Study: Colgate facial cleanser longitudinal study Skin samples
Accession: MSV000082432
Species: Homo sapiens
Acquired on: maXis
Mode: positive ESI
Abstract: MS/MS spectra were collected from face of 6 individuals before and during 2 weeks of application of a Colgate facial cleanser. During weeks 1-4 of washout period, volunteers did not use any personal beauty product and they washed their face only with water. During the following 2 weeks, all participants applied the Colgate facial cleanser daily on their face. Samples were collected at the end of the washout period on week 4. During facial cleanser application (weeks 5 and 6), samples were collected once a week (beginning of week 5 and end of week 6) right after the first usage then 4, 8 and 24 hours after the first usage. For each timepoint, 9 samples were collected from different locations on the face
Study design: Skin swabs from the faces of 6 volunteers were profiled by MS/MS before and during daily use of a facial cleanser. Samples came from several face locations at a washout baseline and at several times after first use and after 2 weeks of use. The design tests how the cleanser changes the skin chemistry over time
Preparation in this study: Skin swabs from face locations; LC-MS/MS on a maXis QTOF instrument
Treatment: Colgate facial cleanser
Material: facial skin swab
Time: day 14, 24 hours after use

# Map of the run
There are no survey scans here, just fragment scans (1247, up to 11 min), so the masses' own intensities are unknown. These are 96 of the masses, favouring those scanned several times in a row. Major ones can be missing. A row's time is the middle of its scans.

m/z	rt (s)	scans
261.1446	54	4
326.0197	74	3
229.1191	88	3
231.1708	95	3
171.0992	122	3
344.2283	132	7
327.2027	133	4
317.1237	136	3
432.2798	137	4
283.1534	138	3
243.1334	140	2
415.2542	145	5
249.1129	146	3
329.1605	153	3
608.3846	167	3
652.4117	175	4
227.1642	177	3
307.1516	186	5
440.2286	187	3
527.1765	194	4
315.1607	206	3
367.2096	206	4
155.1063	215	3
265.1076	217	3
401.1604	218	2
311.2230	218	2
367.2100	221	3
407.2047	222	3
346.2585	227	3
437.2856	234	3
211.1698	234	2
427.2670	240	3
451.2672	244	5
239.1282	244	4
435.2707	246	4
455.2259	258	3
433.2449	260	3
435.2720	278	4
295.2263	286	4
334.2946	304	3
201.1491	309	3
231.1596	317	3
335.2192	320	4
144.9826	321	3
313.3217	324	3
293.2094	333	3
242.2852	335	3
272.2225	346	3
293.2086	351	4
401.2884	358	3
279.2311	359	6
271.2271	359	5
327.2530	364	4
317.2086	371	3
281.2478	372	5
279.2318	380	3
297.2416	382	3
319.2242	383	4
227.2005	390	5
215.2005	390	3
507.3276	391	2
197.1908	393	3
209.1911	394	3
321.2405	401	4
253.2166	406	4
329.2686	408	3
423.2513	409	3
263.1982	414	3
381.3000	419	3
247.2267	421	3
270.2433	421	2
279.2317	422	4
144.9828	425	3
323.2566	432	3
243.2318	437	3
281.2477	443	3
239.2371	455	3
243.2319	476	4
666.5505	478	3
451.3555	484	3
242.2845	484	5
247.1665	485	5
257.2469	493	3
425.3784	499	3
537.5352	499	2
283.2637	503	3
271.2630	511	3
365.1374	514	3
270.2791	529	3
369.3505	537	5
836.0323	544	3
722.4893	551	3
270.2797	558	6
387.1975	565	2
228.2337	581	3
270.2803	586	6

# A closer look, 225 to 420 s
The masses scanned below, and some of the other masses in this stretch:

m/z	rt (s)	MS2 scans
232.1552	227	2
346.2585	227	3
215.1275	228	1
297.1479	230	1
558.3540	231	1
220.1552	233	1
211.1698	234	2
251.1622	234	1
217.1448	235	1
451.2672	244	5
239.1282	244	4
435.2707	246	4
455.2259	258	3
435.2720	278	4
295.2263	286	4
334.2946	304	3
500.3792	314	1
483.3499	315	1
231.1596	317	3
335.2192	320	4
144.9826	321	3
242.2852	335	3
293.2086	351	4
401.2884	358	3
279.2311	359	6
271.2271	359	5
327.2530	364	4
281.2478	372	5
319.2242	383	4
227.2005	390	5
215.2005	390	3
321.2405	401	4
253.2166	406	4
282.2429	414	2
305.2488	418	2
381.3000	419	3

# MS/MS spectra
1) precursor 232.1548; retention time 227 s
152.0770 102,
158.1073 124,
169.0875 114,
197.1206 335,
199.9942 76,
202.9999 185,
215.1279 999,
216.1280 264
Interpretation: The ion is C11H22NO4+. A better scan would help confirm this.

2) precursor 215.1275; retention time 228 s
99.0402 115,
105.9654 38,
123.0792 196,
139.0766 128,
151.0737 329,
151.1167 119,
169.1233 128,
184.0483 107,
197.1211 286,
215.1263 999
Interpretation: Ion formula probably C11H19O4+.

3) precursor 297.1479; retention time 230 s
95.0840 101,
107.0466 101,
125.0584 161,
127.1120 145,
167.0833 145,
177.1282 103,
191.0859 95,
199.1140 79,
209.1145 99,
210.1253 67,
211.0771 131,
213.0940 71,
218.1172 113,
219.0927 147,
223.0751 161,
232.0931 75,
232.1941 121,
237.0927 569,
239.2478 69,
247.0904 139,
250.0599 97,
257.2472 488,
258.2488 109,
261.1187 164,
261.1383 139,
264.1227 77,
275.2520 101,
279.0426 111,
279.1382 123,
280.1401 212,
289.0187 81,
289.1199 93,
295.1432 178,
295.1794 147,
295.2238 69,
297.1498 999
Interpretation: Ion formula probably C19H21O3+.

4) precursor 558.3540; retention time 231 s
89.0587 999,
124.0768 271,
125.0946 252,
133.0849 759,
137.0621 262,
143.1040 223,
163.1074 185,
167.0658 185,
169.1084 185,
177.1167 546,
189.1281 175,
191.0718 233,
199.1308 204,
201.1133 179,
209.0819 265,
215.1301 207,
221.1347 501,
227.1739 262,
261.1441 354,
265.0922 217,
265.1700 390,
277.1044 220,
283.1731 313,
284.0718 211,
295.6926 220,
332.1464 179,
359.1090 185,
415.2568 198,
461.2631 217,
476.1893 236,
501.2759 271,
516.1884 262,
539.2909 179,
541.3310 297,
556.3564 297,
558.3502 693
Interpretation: Mass differences fit NH3 to 541.3310. Low-mass fragments fit 124.0768 C7H10NO+, 89.0587 C4H9O2+. No formula scored well. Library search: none.

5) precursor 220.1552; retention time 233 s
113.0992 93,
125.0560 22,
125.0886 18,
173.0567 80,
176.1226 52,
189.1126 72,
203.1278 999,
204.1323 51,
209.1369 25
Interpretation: The ion is C10H22NO4+. A better scan would help confirm this. (p = 0.94).
Fragment ions: 203.1278 = C10H19O4+; 189.1126 = C9H17O4+

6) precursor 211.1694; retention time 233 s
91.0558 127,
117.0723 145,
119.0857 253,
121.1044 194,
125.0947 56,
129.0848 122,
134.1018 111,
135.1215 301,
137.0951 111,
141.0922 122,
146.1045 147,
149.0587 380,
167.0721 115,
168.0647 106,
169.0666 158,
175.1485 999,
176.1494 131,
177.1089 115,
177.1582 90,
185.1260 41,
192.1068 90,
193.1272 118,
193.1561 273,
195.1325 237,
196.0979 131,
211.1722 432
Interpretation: The ion is C13H23O2+. Much of the strong signal is not assigned to this ion.

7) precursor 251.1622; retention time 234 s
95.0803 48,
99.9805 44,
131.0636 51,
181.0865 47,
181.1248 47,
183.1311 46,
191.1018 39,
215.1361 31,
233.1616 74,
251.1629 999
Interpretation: Ion formula probably C13H24NaO3+. A better scan would help confirm this.

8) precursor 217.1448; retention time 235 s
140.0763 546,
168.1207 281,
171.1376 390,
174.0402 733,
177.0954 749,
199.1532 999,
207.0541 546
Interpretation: Ion formula probably C11H21O4+. A better scan would help confirm this.

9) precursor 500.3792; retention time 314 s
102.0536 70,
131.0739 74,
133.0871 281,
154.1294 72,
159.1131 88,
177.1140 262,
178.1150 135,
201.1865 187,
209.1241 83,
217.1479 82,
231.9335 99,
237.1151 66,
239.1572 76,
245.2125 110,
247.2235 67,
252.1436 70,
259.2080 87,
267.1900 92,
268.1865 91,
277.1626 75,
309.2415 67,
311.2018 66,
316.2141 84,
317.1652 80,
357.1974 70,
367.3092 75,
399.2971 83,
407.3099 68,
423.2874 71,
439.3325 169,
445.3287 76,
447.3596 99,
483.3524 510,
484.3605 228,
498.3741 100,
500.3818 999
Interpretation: Ion formula probably C24H54NO9+. This ion alone may not settle the call.

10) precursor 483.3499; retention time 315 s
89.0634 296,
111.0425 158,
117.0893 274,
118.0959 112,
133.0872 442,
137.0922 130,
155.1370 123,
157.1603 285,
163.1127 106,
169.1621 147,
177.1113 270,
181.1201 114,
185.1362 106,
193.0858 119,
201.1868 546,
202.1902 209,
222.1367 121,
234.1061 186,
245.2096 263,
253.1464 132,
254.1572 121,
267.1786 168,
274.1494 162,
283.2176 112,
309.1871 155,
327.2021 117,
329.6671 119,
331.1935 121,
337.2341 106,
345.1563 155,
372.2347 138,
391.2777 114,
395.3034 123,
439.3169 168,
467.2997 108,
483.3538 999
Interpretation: Ion formula probably C24H51O9+. A better scan would help confirm this.

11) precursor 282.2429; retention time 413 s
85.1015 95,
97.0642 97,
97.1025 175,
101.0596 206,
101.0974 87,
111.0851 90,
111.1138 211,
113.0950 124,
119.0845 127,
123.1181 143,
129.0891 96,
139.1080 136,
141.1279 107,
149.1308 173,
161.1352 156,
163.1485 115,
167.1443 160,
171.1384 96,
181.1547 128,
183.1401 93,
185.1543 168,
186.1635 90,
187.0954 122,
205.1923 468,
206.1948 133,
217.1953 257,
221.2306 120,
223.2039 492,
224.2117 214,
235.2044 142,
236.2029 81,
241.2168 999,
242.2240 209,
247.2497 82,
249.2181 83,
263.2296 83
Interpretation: Ion formula probably C17H32NO2+. (p = 0.86).
Fragment ions: 241.2168 = C15H29O2+; 236.2029 = C15H26NO+; 235.2044 = C16H27O+; 223.2039 = C15H27O+; 217.1953 = C16H25+; 185.1543 = C11H21O2+; 171.1384 = C10H19O2+; 167.1443 = C11H19O+; 163.1485 = C12H19+; 141.1279 = C9H17O+; 123.1181 = C9H15+; 119.0845 = C9H11+; 113.0950 = C7H13O+; 101.0974 = C6H13O+; 101.0596 = C5H9O2+; 97.1025 = C7H13+; 97.0642 = C6H9O+; 85.1015 = C6H13+
Structure candidates for C17H28O2 [M+NH4]+, most likely first: 3,7,11-Trimethyl-2,6,10-dodecatrienyl acetate, CC(=O)OCC=C(C)CCC=C(C)CCC=C(C)C, p=0.25; Cedryl acetate, CC(=O)OC1(C)CCC23CC1C(C)(C)C2CCC3C, p=0.18; C=CC1(C)CCC(C(C)(C)OC(C)=O)CC1C(=C)C, p=0.04; not listed, p=0.53

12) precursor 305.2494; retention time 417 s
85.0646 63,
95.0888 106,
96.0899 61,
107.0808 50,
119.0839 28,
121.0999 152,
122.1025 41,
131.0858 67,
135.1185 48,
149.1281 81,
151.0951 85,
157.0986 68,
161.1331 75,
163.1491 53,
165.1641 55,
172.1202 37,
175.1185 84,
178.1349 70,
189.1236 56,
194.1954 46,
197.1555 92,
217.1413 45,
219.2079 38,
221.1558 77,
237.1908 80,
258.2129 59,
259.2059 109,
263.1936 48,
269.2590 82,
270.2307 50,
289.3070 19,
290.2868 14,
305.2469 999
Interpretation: Ion formula probably C20H33O2+. A better scan would help confirm this.

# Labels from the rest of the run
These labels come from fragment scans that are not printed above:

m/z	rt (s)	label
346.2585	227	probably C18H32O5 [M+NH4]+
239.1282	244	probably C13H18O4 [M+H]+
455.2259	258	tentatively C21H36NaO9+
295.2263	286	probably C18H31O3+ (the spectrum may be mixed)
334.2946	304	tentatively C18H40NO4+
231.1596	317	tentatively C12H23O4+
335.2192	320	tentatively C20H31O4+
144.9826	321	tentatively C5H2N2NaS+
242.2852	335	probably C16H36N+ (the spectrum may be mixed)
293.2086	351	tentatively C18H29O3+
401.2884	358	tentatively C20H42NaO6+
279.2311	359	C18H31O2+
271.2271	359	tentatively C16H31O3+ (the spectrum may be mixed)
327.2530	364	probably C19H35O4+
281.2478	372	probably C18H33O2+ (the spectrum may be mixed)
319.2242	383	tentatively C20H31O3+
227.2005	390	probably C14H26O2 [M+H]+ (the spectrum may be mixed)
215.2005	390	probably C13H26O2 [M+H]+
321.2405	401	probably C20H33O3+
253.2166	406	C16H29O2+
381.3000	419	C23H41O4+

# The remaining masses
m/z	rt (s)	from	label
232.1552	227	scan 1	probably C11H22NO4+
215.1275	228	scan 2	tentatively C11H19O4+
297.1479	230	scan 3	tentatively C19H21O3+
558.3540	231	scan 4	no label
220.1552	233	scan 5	probably C10H22NO4+
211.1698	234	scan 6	probably C13H23O2+ (the spectrum may be mixed)
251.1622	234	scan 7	tentatively C13H24NaO3+
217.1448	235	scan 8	tentatively C11H21O4+
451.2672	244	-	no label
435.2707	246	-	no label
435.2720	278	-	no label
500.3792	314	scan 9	tentatively C24H54NO9+
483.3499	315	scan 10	tentatively C24H51O9+, in a PEG-type series, so probably a contaminant
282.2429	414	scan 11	tentatively C17H32NO2+
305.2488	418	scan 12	tentatively C20H33O2+